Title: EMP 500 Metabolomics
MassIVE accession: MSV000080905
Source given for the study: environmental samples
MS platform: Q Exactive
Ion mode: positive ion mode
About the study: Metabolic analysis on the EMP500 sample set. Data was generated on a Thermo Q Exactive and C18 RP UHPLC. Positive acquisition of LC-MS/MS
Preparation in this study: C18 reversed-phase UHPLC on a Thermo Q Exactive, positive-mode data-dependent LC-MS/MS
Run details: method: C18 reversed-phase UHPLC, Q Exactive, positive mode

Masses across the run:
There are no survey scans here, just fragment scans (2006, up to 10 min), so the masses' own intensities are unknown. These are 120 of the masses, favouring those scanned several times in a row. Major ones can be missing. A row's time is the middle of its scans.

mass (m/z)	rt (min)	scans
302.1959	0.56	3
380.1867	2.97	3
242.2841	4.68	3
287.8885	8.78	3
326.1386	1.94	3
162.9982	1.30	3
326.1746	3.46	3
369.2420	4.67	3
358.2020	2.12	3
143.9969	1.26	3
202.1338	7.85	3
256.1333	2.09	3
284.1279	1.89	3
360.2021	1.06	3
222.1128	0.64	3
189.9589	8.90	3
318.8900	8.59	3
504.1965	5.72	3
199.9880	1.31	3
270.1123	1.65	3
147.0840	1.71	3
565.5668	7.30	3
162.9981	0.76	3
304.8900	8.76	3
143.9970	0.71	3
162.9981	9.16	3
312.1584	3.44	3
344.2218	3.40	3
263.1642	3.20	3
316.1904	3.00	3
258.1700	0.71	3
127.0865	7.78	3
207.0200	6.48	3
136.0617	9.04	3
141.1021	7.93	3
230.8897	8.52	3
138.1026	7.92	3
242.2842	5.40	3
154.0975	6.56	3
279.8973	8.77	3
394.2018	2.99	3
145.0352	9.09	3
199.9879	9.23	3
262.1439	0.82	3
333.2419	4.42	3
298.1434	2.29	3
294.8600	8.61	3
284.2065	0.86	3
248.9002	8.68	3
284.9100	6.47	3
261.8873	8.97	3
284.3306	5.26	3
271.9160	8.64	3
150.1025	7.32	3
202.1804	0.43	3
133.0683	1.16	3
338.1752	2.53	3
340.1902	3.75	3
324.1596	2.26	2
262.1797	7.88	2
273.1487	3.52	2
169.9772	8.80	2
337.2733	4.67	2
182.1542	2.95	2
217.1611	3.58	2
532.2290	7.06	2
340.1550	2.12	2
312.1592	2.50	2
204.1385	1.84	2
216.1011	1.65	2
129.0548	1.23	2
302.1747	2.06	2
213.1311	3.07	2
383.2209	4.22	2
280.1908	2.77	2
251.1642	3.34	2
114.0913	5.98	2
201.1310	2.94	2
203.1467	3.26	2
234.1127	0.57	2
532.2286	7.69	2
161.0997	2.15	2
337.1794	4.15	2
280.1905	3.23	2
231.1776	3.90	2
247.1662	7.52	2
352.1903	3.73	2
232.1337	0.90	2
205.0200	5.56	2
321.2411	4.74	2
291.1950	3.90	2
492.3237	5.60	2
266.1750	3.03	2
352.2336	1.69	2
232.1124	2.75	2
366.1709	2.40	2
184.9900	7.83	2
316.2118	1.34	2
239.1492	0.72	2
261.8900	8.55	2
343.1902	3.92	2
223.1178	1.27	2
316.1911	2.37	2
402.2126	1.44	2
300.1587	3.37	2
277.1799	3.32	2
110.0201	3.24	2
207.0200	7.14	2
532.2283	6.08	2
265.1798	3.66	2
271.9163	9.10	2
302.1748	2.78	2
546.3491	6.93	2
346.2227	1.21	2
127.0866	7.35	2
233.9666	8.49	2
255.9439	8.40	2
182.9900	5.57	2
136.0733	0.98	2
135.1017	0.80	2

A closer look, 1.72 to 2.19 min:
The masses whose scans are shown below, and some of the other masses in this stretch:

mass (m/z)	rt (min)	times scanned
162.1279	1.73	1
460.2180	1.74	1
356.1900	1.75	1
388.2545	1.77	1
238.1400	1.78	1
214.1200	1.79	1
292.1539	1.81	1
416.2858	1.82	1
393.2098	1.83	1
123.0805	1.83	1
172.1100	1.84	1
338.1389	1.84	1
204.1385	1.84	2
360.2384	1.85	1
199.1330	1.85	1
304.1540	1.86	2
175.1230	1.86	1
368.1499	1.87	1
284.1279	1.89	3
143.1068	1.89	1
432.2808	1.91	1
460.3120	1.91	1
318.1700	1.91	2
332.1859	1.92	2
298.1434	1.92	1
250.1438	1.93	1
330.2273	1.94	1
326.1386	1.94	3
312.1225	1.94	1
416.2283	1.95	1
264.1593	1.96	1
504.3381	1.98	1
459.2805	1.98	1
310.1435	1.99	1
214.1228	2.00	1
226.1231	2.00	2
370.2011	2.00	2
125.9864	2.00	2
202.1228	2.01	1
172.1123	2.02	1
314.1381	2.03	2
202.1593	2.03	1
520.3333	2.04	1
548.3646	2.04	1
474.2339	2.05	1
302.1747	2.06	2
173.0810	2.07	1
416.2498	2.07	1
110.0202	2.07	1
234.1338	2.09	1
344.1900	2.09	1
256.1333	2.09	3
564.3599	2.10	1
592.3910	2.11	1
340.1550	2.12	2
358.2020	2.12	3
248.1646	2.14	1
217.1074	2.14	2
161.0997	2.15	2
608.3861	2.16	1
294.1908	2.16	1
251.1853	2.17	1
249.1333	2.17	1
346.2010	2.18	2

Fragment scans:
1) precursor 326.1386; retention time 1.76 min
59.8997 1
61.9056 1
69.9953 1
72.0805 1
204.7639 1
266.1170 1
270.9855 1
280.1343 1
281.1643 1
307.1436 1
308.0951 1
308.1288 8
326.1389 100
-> Ion formula C19H20NO4+; adduct and structure open.
Peaks: 326.1389 = precursor | 308.1288 = C19H18NO3+ loss of H2O | 280.1343 = C18H18NO2+ loss of CH2O2 | 266.1170 = C17H16NO2+ loss of C2H4O2 | 72.0805 = C4H10N+

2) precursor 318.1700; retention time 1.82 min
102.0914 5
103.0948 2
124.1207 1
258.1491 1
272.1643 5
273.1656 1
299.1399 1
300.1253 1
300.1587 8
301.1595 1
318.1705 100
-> Ion formula C18H24NO4+; adduct and structure open.
Peaks: 318.1705 = precursor | 300.1587 = C18H22NO3+ loss of H2O | 272.1643 = C17H22NO2+ loss of CH2O2 | 258.1491 = C16H20NO2+ loss of C2H4O2 | 102.0914 = C5H12NO+

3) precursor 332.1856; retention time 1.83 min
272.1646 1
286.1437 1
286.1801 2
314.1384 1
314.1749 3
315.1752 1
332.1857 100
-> Ion formula C19H26NO4+; adduct and structure open.
Peaks: 332.1857 = precursor | 314.1749 = C19H24NO3+ loss of H2O | 286.1801 = C18H24NO2+ loss of CH2O2 | 286.1437 = C17H20NO3+ loss of C2H6O | 272.1646 = C17H22NO2+ loss of C2H4O2

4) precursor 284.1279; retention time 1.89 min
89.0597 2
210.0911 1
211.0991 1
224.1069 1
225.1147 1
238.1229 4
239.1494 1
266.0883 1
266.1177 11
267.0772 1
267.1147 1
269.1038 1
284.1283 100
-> C17H18NO3+; most likely C17H17NO3 as [M+H]+. No structure assigned.
Peaks: 284.1283 = precursor | 266.1177 = C17H16NO2+ loss of H2O | 238.1229 = C16H16NO+ loss of CH2O2 | 225.1147 = C15H15NO+• | 224.1069 = C15H14NO+ loss of C2H4O2 | 210.0911 = C14H12NO+ loss of C3H6O2

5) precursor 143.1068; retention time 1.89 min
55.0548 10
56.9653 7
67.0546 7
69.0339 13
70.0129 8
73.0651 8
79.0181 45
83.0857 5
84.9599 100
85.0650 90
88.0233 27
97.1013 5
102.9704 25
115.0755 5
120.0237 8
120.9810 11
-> C8H15O2+; most likely C8H14O2 as [M+H]+. No structure assigned. Some main peaks are unassigned, so the spectrum may be mixed.

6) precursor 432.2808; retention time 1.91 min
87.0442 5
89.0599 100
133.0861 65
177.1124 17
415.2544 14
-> Likely Nonaethylene glycol, OCCOCCOCCOCCOCCOCCOCCOCCOCCO (C18H38O10, [M+NH4]+). Class: Organooxygen compounds.
Candidates for C18H38O10 [M+NH4]+, with the chance of each: Nonaethylene glycol, OCCOCCOCCOCCOCCOCCOCCOCCOCCO 0.88 | not listed 0.12
Peaks: 415.2544 = C18H39O10+ loss of NH3 | 177.1124 = C8H17O4+ | 133.0861 = C6H13O3+ | 89.0599 = C4H9O2+ | 87.0442 = C4H7O2+

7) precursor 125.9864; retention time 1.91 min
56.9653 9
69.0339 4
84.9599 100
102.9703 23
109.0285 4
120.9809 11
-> Probably not a sample metabolite as such: calcium adduct ion, CaC3H4NO2+.

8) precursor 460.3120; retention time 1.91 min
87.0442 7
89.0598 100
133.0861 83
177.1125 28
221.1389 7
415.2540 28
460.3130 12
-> Tentatively PEG-10EO, CCOCCOCCOCCOCCOCCOCCOCCOCCOCCO (C20H42O10, [M+NH4]+). Class: Organooxygen compounds.
Candidates for C20H42O10 [M+NH4]+, with the chance of each: PEG-10EO, CCOCCOCCOCCOCCOCCOCCOCCOCCOCCO 0.55 | not listed 0.45
Peaks: 460.3130 = precursor | 415.2540 = C18H39O10+ loss of C2H7N | 221.1389 = C10H21O5+ | 177.1125 = C8H17O4+ | 133.0861 = C6H13O3+ | 89.0598 = C4H9O2+ | 87.0442 = C4H7O2+

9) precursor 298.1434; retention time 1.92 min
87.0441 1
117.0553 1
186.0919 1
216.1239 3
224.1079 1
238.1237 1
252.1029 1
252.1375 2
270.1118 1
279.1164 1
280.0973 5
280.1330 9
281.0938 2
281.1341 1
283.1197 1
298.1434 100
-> Ion formula C18H20NO3+; adduct and structure open.
Candidates for C18H19NO3 [M+H]+, with the chance of each: Spindomycin A, CC1C(O)C(=O)C2=C(CCC2)C12C(=O)N(C)c1ccccc12 0.13 | Cc1ccc2c3c1OC1C(=O)C=CC4(O)C(C2)N(C)CCC314 0.07 | not listed 0.80
Peaks: 298.1434 = precursor | 280.1330 = C18H18NO2+ loss of H2O | 270.1118 = C16H16NO3+ loss of C2H4 | 252.1375 = C17H18NO+ loss of CH2O2 | 252.1029 = C16H14NO2+ loss of C2H6O | 238.1237 = C16H16NO+ loss of C2H4O2 | 224.1079 = C15H14NO+ loss of C3H6O2 | 186.0919 = C12H12NO+ loss of C6H8O2 | 117.0553 = C5H9O3+ loss of C13H11N | 87.0441 = C4H7O2+

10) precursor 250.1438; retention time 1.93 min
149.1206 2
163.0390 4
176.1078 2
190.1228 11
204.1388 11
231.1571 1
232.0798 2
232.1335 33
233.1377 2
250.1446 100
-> Ion formula C14H20NO3+; adduct and structure open.
Peaks: 250.1446 = precursor | 232.1335 = C14H18NO2+ loss of H2O | 204.1388 = C13H18NO+ loss of CH2O2 | 190.1228 = C12H16NO+ loss of C2H4O2 | 176.1078 = C11H14NO+ loss of C3H6O2 | 163.0390 = C9H7O3+ loss of C5H13N

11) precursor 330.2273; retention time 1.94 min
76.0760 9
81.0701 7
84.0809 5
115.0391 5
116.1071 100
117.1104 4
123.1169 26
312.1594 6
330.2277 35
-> C17H32NO5+; most likely C17H31NO5 as [M+H]+. No structure assigned.
Candidates for C17H31NO5 [M+H]+, with the chance of each: COCCN1C(C)(C)CC(OC(=O)CCCC(=O)O)CC1(C)C (in silico) 0.09 | COCCN1C(C)(C)CC(OC(=O)CCC(=O)OC)CC1(C)C (in silico) 0.06 | not listed 0.85
Peaks: 330.2277 = precursor | 123.1169 = C9H15+ | 116.1071 = C6H14NO+ | 115.0391 = C5H7O3+ | 84.0809 = C5H10N+ | 81.0701 = C6H9+ | 76.0760 = C3H10NO+

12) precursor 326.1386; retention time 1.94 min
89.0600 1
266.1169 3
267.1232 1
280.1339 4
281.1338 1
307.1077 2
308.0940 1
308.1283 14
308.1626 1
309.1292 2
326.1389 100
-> Ion formula C19H20NO4+; adduct and structure open.
Candidates for C19H19NO4 [M+H]+, with the chance of each: CC=C1COC(O)C2(C)c3c([nH]cc(-c4ccccc4)c3=O)OC12 0.11 | Cc1ccc2nc3c4c(ccc3c(C)c2c1)C(O)C(O)C(O)C4O 0.04 | CC(=CCO)C1Oc2ncc(-c3ccccc3)c(O)c2C1(C)C=O 0.04 | not listed 0.81
Peaks: 326.1389 = precursor | 308.1283 = C19H18NO3+ loss of H2O | 280.1339 = C18H18NO2+ loss of CH2O2 | 266.1169 = C17H16NO2+ loss of C2H4O2

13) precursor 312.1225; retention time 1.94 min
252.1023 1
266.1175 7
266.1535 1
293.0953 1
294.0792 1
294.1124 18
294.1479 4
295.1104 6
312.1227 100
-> Ion formula probably C18H18NO4+.
Peaks: 312.1227 = precursor | 294.1124 = C18H16NO3+ loss of H2O | 266.1175 = C17H16NO2+ loss of CH2O2 | 252.1023 = C16H14NO2+ loss of C2H4O2

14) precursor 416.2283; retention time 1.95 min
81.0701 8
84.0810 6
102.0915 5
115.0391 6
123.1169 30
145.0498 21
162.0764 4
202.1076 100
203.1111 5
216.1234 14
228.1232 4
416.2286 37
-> C20H34NO8+; most likely C20H33NO8 as [M+H]+. No structure assigned.
Candidates for C20H33NO8 [M+H]+, with the chance of each: COC(=O)CCC(=O)OC1CC(C)(C)N(CCOC(=O)CCC(=O)O)C(C)(C)C1 (in silico) 0.21 | not listed 0.79
Peaks: 416.2286 = precursor | 228.1232 = C11H18NO4+ loss of C9H16O4 | 216.1234 = C10H18NO4+ | 202.1076 = C9H16NO4+ | 162.0764 = C6H12NO4+ | 145.0498 = C6H9O4+ | 123.1169 = C9H15+ | 115.0391 = C5H7O3+ | 102.0915 = C5H12NO+ | 84.0810 = C5H10N+ | 81.0701 = C6H9+

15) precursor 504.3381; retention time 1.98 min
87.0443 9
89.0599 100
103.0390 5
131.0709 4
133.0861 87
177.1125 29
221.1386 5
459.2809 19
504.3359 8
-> Tentatively CCOCCOCCOCCOCCOCCOCCOCCOCCOCCOCCO (C22H46O11, [M+NH4]+). Class: Organooxygen compounds.
Candidates for C22H46O11 [M+NH4]+, with the chance of each: CCOCCOCCOCCOCCOCCOCCOCCOCCOCCOCCO 0.64 | OCCOCCOCCOCCOCCCCOCCOCCOCCOCCOCCO 0.03 | not listed 0.33
Peaks: 504.3359 = precursor | 459.2809 = C20H43O11+ loss of C2H7N | 221.1386 = C10H21O5+ | 177.1125 = C8H17O4+ | 133.0861 = C6H13O3+ | 131.0709 = C6H11O3+ | 103.0390 = C4H7O3+ | 89.0599 = C4H9O2+ | 87.0443 = C4H7O2+

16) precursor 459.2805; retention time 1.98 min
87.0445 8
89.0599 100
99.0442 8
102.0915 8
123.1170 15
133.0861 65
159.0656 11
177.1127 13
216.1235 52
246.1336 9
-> Likely decaethylene glycol, OCCOCCOCCOCCOCCOCCOCCOCCOCCOCCO (C20H42O11, [M+H]+). Class: Organooxygen compounds.
Candidates for C20H42O11 [M+H]+, with the chance of each: decaethylene glycol, OCCOCCOCCOCCOCCOCCOCCOCCOCCOCCO 0.76 | not listed 0.24
Peaks: 177.1127 = C8H17O4+ | 159.0656 = C7H11O4+ | 133.0861 = C6H13O3+ | 123.1170 = C9H15+ | 99.0442 = C5H7O2+ | 89.0599 = C4H9O2+ | 87.0445 = C4H7O2+

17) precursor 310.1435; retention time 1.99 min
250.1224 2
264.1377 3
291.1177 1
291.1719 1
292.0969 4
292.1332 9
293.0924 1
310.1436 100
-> Ion formula probably C19H20NO3+.
Candidates for C19H19NO3 [M+H]+, with the chance of each: Citridone J, CC1=CC2(CC1C)c1c(c(-c3ccccc3)c[nH]c1=O)OC2O 0.10 | tersone B, CC1C(CO)=CC2(C)Oc3c(-c4ccccc4)c[nH]c(=O)c3C12 0.08 | not listed 0.82
Peaks: 310.1436 = precursor | 292.1332 = C19H18NO2+ loss of H2O | 264.1377 = C18H18NO+ loss of CH2O2 | 250.1224 = C17H16NO+ loss of C2H4O2

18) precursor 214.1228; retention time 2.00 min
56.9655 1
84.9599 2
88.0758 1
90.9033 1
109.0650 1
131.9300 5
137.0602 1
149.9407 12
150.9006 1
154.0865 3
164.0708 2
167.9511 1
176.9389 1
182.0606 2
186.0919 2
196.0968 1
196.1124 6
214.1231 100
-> Ion formula C14H16NO+; adduct and structure open. This scan alone may not settle the call.

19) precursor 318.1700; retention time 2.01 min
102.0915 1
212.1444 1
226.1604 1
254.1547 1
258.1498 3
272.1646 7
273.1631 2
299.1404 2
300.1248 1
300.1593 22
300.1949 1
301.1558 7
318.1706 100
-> Ion formula C18H24NO4+; adduct and structure open.
Peaks: 318.1706 = precursor | 300.1593 = C18H22NO3+ loss of H2O | 272.1646 = C17H22NO2+ loss of CH2O2 | 258.1498 = C16H20NO2+ loss of C2H4O2 | 254.1547 = C17H20NO+ loss of CH2O2 + H2O | 226.1604 = C16H20N+ loss of C2H4O4 | 212.1444 = C15H18N+ loss of C3H6O4 | 102.0915 = C5H12NO+

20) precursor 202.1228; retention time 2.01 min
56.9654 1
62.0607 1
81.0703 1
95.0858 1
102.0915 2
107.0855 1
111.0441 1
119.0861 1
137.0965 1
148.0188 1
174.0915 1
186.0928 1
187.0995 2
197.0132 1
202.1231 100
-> Likely 1,3-Dihydro-1,3,3-trimethyl-2H-indol-2-ylidene acetaldehyde, CN1C(=CC=O)C(C)(C)c2ccccc21 (C13H15NO, [M+H]+).
Candidates for C13H15NO [M+H]+, with the chance of each: 1,3-Dihydro-1,3,3-trimethyl-2H-indol-2-ylidene acetaldehyde, CN1C(=CC=O)C(C)(C)c2ccccc21 0.83 | not listed 0.17
Peaks: 202.1231 = precursor | 187.0995 = C12H13NO+• | 174.0915 = C11H12NO+ loss of C2H4 | 137.0965 = C9H13O+ loss of C4H3N | 119.0861 = C9H11+ loss of C4H5NO | 107.0855 = C8H11+ loss of C5H5NO | 102.0915 = C5H12NO+ loss of C8H4 | 95.0858 = C7H11+ loss of C6H5NO | 81.0703 = C6H9+ loss of C7H7NO | 62.0607 = C2H8NO+ loss of C11H8

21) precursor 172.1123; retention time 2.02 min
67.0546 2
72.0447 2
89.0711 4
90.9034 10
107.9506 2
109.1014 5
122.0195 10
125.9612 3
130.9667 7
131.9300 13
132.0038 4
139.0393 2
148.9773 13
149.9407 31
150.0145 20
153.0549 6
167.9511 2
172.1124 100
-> Ion formula probably C12H14N+. Another ion of the same compound would help confirm this.

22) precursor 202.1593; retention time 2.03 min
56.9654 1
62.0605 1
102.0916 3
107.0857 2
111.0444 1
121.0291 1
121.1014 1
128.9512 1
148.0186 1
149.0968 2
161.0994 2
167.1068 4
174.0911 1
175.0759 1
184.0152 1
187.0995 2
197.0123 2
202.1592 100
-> Ion formula C14H20N+; adduct and structure open. This scan alone may not settle the call.

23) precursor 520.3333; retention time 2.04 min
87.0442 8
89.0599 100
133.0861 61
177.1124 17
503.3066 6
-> [M+NH4]+ of undecaethylene glycol (C22H46O12); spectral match. OCCOCCOCCOCCOCCOCCOCCOCCOCCOCCOCCO.
Peaks: 503.3066 = C22H47O12+ loss of NH3 | 177.1124 = C8H17O4+ | 133.0861 = C6H13O3+ | 89.0599 = C4H9O2+ | 87.0442 = C4H7O2+

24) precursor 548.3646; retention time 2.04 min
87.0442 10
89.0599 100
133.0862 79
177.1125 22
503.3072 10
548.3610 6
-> C24H54NO12+; most likely C24H50O12 as [M+NH4]+. No structure assigned. Class: Organooxygen compounds.
Candidates for C24H50O12 [M+NH4]+, with the chance of each: CCOCCOCCOCCOCCOCCOCCOCCOCCOCCOCCOCCO (in silico) 0.13 | not listed 0.87
Peaks: 548.3610 = precursor | 503.3072 = C22H47O12+ loss of C2H7N | 177.1125 = C8H17O4+ | 133.0862 = C6H13O3+ | 89.0599 = C4H9O2+ | 87.0442 = C4H7O2+

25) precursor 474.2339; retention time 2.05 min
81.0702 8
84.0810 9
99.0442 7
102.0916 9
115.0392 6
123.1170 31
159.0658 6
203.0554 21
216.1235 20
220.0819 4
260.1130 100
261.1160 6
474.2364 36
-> Ion formula probably C22H36NO10+.
Peaks: 474.2364 = precursor | 260.1130 = C11H18NO6+ | 220.0819 = C8H14NO6+ | 216.1235 = C10H18NO4+ | 203.0554 = C8H11O6+ | 159.0658 = C7H11O4+ | 123.1170 = C9H15+ | 115.0392 = C5H7O3+ | 102.0916 = C5H12NO+ | 99.0442 = C5H7O2+ | 84.0810 = C5H10N+ | 81.0702 = C6H9+

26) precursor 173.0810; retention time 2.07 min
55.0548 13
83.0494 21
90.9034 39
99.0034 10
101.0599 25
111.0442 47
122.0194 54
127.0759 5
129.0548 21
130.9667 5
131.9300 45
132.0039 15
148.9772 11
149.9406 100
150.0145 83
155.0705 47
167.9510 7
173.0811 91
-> Ion formula C8H13O4+; adduct and structure open. Possibly formed in the source.

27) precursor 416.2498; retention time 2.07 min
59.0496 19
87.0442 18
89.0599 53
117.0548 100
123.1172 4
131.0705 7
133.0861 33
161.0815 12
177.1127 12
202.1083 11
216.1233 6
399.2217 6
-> C17H38NO10+; most likely C17H34O10 as [M+NH4]+. No structure assigned.
Candidates for C17H34O10 [M+NH4]+, with the chance of each: COC(=O)COCCOCCOCCOCCOCCOCCOCCO 0.21 | O=COCCOCCOCCOCCOCCOCCOCCOCCO (in silico) 0.10 | O=C(O)CCOCCOCCOCCOCCOCCOCCOCCO 0.05 | not listed 0.64
Peaks: 399.2217 = C17H35O10+ loss of NH3 | 216.1233 = C10H18NO4+ | 202.1083 = C9H16NO4+ | 177.1127 = C8H17O4+ | 161.0815 = C7H13O4+ | 133.0861 = C6H13O3+ | 131.0705 = C6H11O3+ | 123.1172 = C9H15+ | 117.0548 = C5H9O3+ | 89.0599 = C4H9O2+ | 87.0442 = C4H7O2+ | 59.0496 = C3H7O+

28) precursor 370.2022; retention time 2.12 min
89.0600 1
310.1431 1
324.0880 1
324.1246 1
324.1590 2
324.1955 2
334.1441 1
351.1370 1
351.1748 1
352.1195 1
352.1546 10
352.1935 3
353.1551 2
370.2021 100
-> Precursor loses H2O to 352.1935, CH2O2 to 324.1955, C2H6O to 324.1590. By mass alone: 89.0600 C4H9O2+. Formula: undetermined. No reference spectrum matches.

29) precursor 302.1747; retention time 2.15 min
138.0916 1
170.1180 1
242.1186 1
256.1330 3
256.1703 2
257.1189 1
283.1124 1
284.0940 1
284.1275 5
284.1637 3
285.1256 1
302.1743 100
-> Ion formula probably C18H24NO3+.
Candidates for C18H23NO3 [M+H]+, with the chance of each: COc1ccc2c3c1OC1CCCC4(O)C(C2)N(C)CCC314 0.10 | CC1(C(=O)O)CCC(C(=O)N2CCc3ccccc32)C1(C)C 0.05 | not listed 0.85
Peaks: 302.1743 = precursor | 284.1637 = C18H22NO2+ loss of H2O | 257.1189 = C16H17O3+ loss of C2H7N | 256.1703 = C17H22NO+ loss of CH2O2 | 256.1330 = C16H18NO2+ loss of C2H6O | 242.1186 = C15H16NO2+ loss of C3H8O | 170.1180 = C9H16NO2+ loss of C9H8O | 138.0916 = C8H12NO+ loss of C10H12O2

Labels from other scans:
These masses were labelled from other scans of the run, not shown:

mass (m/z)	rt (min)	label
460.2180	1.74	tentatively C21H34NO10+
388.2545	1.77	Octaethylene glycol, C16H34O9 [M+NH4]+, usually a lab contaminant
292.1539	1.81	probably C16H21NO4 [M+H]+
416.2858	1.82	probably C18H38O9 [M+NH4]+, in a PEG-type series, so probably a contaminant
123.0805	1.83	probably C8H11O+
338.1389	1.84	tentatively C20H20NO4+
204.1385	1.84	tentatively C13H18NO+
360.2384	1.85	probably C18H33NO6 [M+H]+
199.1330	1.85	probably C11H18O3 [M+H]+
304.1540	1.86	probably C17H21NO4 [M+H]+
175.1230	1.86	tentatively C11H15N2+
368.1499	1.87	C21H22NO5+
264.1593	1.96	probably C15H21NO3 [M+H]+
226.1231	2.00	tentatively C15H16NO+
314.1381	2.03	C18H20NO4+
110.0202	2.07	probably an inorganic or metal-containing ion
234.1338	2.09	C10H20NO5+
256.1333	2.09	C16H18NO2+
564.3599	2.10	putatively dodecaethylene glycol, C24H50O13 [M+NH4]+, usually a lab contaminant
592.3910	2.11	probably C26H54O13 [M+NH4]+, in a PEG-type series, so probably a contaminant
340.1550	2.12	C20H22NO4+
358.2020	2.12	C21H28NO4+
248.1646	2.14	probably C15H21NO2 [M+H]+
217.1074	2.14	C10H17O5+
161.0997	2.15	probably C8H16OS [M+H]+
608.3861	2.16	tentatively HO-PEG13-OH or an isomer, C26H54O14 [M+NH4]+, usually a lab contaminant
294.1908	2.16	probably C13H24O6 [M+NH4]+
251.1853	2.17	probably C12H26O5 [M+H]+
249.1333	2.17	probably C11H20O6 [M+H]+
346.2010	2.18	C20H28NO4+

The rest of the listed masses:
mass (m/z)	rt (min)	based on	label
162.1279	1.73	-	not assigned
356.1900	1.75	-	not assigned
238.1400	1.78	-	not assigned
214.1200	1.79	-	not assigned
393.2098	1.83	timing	probably [M+Na]+ of the molecule that gives 388.2545 (Octaethylene glycol), usually a lab contaminant
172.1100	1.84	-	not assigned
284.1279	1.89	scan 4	probably C17H17NO3 [M+H]+
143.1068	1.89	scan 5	probably C8H14O2 [M+H]+ (the spectrum may be mixed)
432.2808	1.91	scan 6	likely Nonaethylene glycol, C18H38O10 [M+NH4]+, usually a lab contaminant
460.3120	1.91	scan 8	tentatively PEG-10EO, C20H42O10 [M+NH4]+, usually a lab contaminant
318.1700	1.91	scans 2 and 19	C18H24NO4+
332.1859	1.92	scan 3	C19H26NO4+
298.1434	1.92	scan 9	C18H20NO3+
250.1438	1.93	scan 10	C14H20NO3+
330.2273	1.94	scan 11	probably C17H31NO5 [M+H]+
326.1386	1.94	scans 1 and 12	C19H20NO4+
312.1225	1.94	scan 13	tentatively C18H18NO4+
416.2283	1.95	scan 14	probably C20H33NO8 [M+H]+
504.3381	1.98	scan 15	tentatively CCOCCOCCOCCOCCOCCOCCOCCOCCOCCOCCO, C22H46O11 [M+NH4]+, usually a lab contaminant
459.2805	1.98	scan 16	likely decaethylene glycol, C20H42O11 [M+H]+, usually a lab contaminant
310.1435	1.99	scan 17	tentatively C19H20NO3+
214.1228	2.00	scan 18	probably C14H16NO+
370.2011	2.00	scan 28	not assigned
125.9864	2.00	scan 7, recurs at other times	probably a calcium adduct ion (perhaps background, or a peak's tail)
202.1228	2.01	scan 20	likely 1,3-Dihydro-1,3,3-trimethyl-2H-indol-2-ylidene acetaldehyde, C13H15NO [M+H]+
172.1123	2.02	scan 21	tentatively C12H14N+
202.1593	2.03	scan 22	probably C14H20N+
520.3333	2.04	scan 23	putatively undecaethylene glycol, C22H46O12 [M+NH4]+, usually a lab contaminant
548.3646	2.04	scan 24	probably C24H50O12 [M+NH4]+, in a PEG-type series, so probably a contaminant
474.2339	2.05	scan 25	tentatively C22H36NO10+
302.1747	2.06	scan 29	tentatively C18H24NO3+
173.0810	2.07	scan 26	probably C8H13O4+
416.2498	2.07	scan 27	probably C17H34O10 [M+NH4]+
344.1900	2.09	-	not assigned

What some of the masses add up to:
- At 1.77 min, 2 masses probably come from one molecule, Octaethylene glycol (C16H34O9), usually a lab contaminant: 388.2545 [M+NH4]+ and 393.2098 [M+Na]+.